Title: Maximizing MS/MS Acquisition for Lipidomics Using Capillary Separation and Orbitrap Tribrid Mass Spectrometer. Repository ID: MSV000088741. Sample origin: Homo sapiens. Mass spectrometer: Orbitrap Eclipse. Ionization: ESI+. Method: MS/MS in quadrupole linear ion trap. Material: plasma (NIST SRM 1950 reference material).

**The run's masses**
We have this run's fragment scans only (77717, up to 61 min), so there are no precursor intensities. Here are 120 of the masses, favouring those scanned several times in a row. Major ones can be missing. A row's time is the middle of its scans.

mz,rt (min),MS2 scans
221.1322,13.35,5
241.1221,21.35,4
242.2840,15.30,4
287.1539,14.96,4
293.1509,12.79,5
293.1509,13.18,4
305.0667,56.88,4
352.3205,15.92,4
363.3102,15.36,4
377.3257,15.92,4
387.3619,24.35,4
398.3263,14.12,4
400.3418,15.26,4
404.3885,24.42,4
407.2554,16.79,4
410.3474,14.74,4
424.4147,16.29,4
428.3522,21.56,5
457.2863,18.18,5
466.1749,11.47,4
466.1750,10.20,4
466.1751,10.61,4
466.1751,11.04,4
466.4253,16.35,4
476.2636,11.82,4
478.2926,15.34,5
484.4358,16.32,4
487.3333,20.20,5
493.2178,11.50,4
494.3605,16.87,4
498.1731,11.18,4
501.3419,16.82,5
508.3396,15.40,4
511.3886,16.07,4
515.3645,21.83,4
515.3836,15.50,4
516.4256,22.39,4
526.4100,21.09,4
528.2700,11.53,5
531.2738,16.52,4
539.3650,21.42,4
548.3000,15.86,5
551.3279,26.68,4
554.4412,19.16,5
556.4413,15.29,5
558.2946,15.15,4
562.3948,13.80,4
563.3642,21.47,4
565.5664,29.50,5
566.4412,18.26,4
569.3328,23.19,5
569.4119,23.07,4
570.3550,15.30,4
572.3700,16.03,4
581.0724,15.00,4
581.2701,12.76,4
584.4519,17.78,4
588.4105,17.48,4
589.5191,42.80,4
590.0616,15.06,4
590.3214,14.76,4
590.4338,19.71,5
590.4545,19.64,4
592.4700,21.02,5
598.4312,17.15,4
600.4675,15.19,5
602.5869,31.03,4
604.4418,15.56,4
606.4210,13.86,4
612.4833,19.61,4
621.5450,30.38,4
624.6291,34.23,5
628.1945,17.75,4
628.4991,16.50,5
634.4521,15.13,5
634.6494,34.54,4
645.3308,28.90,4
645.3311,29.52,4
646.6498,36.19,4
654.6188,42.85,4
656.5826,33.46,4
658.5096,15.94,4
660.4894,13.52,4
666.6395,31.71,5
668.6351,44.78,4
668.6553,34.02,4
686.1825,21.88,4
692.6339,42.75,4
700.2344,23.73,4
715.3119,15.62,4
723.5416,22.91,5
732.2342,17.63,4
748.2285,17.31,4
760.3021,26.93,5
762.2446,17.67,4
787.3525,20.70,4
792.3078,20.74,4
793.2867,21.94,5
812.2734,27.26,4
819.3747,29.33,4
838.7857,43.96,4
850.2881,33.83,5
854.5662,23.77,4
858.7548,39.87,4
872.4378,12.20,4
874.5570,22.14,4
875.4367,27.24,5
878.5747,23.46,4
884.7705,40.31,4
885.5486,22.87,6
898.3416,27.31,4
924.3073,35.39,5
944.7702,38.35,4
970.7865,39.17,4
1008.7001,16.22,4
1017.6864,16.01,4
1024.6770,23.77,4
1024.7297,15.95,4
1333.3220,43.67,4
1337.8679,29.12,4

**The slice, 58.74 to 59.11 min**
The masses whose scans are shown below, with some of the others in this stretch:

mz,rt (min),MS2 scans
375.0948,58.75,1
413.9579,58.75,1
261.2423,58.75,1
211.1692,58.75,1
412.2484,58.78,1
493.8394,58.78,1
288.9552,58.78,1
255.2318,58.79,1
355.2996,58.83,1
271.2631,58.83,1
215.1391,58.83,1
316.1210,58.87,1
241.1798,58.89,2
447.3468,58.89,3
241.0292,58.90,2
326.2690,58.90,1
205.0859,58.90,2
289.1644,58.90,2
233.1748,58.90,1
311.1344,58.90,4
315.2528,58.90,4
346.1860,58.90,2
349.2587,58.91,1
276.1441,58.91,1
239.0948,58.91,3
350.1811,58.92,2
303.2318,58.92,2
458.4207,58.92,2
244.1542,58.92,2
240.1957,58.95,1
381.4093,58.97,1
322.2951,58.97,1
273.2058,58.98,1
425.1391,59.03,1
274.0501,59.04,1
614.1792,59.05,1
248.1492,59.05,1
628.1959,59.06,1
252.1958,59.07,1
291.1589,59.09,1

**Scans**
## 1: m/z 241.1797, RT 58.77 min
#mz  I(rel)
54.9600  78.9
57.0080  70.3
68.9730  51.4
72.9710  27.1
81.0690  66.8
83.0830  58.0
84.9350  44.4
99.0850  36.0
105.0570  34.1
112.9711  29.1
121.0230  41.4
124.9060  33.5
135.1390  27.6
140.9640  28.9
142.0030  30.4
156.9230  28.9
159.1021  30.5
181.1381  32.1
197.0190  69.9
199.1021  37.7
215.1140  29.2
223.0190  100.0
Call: Ion formula probably C14H25O3+. Much of the strong signal is not assigned to this ion.

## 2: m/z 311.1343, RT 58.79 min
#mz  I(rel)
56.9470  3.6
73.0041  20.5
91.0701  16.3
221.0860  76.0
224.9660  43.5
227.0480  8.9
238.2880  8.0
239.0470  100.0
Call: Likely siloxane background ion. A better scan would help confirm this. Confidence 0.93.

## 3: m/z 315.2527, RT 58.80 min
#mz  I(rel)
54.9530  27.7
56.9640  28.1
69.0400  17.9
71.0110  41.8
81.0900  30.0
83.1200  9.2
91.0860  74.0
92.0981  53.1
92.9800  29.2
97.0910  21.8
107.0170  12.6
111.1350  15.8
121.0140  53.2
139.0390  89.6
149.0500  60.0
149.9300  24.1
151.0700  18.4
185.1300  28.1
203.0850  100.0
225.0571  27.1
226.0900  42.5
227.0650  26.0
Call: No formula scored well. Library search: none.

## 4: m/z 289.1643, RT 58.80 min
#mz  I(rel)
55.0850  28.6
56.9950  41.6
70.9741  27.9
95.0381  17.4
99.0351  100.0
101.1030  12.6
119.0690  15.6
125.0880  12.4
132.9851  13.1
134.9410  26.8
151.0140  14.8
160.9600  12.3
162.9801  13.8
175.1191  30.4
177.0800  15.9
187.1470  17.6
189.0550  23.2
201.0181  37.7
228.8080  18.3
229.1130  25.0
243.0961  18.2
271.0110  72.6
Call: No formula scored well. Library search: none.

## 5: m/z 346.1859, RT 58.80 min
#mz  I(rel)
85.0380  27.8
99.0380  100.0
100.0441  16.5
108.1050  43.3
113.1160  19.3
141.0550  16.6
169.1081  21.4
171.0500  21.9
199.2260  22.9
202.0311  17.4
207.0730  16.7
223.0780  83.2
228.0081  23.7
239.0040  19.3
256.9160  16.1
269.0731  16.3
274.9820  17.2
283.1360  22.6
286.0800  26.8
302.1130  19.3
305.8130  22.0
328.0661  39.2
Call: No formula scored well. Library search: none.

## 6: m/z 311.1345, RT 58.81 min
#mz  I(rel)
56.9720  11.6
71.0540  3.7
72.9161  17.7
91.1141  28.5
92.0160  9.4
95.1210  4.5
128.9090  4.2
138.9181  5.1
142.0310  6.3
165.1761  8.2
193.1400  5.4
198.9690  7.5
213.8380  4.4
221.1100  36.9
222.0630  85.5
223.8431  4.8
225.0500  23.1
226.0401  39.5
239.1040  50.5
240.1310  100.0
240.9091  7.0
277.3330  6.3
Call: Likely siloxane background ion. A better scan would help confirm this. Confidence 0.93.

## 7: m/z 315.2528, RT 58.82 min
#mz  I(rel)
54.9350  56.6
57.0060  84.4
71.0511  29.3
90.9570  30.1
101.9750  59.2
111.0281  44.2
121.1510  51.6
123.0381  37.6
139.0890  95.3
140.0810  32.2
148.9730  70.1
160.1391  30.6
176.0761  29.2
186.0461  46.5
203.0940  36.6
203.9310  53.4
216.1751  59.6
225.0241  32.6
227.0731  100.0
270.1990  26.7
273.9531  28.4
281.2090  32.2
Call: Ion formula probably C18H35O4+. Much of the strong signal is not assigned to this ion.

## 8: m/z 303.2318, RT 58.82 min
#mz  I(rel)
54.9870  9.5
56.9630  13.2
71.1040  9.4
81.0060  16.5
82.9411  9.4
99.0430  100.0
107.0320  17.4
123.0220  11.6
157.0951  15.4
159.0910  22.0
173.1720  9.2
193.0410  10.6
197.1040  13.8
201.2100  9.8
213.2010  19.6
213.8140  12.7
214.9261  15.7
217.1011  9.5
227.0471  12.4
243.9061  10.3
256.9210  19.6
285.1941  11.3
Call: Ion formula probably C20H31O2+. Much of the strong signal is not assigned to this ion.

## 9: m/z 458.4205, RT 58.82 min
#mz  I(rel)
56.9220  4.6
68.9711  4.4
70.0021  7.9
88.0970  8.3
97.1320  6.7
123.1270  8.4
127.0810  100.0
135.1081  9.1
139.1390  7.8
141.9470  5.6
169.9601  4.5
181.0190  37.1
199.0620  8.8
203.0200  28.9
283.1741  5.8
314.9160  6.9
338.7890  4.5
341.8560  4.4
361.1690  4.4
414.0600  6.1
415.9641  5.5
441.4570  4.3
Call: Ion formula probably C27H56NO4+. Much of the strong signal is not assigned to this ion.

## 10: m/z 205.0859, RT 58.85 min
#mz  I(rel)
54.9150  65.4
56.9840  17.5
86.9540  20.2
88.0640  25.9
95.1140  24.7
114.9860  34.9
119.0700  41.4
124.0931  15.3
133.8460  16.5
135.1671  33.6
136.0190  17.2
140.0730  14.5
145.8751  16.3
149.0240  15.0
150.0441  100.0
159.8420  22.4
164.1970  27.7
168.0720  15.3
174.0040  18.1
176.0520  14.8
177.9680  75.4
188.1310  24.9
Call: Neutral losses: C4H8 to 149.0240. No formula scored well. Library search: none.

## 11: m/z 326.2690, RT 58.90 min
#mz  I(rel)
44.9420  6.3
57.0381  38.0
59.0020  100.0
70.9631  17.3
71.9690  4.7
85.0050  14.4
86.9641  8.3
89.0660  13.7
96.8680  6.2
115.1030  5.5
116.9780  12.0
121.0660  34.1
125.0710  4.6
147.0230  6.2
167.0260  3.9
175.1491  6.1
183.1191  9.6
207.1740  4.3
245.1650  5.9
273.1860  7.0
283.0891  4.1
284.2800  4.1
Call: Ion formula probably C19H36NO3+. Much of the strong signal is not assigned to this ion.

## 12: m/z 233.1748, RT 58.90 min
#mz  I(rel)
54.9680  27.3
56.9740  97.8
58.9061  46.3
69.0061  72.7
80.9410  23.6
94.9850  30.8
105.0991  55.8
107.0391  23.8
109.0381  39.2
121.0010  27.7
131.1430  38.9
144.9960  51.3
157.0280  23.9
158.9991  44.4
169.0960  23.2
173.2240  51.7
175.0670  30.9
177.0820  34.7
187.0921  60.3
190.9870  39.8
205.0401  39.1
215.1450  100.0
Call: No formula scored well. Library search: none.

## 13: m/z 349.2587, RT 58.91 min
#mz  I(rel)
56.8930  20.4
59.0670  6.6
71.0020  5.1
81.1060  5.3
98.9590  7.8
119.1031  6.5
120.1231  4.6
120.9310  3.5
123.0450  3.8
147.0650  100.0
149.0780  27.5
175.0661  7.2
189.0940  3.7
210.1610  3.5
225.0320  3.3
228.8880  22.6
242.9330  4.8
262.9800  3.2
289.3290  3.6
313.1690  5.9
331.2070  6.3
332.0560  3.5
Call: Ion formula probably C18H37O6+. Confidence 0.57.
Annotated peaks:
- 147.0650 C6H11O4+

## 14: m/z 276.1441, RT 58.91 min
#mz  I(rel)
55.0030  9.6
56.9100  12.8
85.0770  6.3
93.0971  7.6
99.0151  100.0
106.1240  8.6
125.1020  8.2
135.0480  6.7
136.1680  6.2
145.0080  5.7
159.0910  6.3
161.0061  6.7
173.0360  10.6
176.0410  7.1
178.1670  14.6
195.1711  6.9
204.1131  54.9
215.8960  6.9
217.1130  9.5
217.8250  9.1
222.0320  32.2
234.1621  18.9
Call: Neutral losses: H3PO4 to 178.1670. No formula scored well. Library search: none.

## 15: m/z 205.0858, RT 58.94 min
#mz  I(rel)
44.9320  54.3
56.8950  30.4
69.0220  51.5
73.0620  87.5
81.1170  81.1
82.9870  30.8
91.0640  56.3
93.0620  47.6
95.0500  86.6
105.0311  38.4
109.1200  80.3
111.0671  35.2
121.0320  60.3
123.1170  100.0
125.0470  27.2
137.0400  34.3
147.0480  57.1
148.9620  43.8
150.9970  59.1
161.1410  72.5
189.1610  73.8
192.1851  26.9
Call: No formula scored well. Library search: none.

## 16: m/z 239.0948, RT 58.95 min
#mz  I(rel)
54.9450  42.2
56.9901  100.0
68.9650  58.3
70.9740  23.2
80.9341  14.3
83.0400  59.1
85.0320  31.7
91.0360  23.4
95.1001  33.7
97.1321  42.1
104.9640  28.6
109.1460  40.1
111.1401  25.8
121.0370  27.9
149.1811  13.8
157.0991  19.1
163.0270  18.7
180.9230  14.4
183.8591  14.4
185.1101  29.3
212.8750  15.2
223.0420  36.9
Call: Ion formula probably C9H19O5S+. Much of the strong signal is not assigned to this ion.

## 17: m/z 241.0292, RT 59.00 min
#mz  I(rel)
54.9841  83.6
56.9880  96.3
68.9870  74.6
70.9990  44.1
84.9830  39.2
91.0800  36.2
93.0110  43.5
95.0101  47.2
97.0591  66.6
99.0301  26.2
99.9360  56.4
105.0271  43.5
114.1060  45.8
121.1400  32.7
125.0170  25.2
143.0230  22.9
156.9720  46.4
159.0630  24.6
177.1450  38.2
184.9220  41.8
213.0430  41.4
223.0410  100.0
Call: No formula scored well. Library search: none.

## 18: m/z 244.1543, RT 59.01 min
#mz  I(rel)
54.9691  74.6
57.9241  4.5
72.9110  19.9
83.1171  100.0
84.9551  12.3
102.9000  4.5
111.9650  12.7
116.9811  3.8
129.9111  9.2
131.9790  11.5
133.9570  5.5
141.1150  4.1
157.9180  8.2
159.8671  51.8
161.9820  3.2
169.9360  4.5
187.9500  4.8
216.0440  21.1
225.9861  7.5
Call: Ion formula probably C12H22NO4+. Much of the strong signal is not assigned to this ion.

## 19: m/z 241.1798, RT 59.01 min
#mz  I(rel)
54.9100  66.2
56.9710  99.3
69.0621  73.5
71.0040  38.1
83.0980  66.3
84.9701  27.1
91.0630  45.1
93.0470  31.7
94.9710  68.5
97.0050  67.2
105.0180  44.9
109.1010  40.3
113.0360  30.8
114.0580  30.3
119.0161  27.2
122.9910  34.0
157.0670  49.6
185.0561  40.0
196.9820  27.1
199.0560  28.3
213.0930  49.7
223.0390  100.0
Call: No formula scored well. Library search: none.

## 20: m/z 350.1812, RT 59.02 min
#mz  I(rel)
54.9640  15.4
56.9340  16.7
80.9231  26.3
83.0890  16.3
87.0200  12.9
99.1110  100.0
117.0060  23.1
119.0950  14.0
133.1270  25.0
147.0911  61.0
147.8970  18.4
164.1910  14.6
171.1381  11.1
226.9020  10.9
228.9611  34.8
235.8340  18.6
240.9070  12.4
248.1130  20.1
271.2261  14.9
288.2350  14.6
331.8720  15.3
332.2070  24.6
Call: No formula scored well. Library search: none.

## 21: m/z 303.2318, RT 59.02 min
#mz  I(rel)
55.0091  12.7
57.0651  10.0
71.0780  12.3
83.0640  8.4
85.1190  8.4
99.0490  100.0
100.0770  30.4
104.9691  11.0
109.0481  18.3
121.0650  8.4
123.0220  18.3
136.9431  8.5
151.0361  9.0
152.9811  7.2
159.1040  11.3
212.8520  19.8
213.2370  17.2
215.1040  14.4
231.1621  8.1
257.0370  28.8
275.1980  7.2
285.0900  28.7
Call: Ion formula probably C20H31O2+. Much of the strong signal is not assigned to this ion.

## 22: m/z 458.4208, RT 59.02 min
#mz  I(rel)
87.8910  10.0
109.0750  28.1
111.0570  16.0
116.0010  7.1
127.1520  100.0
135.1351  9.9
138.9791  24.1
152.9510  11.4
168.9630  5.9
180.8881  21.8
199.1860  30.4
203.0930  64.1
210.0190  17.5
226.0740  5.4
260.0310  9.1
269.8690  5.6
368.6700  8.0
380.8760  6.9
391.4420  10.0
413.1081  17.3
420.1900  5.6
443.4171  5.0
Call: Ion formula probably C27H56NO4+. Much of the strong signal is not assigned to this ion.

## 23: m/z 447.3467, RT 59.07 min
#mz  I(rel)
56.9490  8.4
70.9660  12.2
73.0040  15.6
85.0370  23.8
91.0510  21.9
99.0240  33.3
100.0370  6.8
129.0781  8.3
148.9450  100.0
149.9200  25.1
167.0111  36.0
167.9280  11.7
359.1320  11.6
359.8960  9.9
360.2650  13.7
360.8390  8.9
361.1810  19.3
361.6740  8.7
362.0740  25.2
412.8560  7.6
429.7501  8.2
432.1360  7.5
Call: Ion formula probably C28H47O4+. Much of the strong signal is not assigned to this ion.

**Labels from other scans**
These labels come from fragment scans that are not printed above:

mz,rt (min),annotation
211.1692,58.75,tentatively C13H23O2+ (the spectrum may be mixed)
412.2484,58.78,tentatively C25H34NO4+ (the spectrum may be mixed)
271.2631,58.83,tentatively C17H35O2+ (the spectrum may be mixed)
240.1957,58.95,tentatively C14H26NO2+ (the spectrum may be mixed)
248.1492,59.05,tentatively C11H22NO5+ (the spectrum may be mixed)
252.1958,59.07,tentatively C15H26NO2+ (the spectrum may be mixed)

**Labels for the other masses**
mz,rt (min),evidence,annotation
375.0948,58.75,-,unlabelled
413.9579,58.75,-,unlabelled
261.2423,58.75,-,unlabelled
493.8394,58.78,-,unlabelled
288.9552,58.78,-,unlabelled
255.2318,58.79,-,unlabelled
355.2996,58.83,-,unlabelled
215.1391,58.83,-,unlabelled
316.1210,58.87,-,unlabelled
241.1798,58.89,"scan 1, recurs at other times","tentatively C14H25O3+ (the spectrum may be mixed) (perhaps background, or a peak's tail)"
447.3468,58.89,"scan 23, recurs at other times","tentatively C28H47O4+ (the spectrum may be mixed) (perhaps background, or a peak's tail)"
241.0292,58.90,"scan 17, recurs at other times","unlabelled (perhaps background, or a peak's tail)"
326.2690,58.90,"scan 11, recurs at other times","tentatively C19H36NO3+ (the spectrum may be mixed) (perhaps background, or a peak's tail)"
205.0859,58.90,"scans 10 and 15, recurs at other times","unlabelled (perhaps background, or a peak's tail)"
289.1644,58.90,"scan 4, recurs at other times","unlabelled (perhaps background, or a peak's tail)"
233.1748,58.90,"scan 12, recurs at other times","unlabelled (perhaps background, or a peak's tail)"
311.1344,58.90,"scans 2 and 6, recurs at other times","probably a siloxane background ion (perhaps background, or a peak's tail)"
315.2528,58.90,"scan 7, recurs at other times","tentatively C18H35O4+ (the spectrum may be mixed) (perhaps background, or a peak's tail)"
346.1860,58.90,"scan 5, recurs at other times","unlabelled (perhaps background, or a peak's tail)"
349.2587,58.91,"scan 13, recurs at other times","tentatively C18H37O6+ (perhaps background, or a peak's tail)"
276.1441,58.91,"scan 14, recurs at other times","unlabelled (perhaps background, or a peak's tail)"
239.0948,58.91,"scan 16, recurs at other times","tentatively C9H19O5S+ (the spectrum may be mixed) (perhaps background, or a peak's tail)"
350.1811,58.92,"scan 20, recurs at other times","unlabelled (perhaps background, or a peak's tail)"
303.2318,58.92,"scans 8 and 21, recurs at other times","tentatively C20H31O2+ (the spectrum may be mixed) (perhaps background, or a peak's tail)"
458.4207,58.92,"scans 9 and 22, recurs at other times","tentatively C27H56NO4+ (the spectrum may be mixed) (perhaps background, or a peak's tail)"
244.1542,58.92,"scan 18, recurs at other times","tentatively C12H22NO4+ (the spectrum may be mixed) (perhaps background, or a peak's tail)"
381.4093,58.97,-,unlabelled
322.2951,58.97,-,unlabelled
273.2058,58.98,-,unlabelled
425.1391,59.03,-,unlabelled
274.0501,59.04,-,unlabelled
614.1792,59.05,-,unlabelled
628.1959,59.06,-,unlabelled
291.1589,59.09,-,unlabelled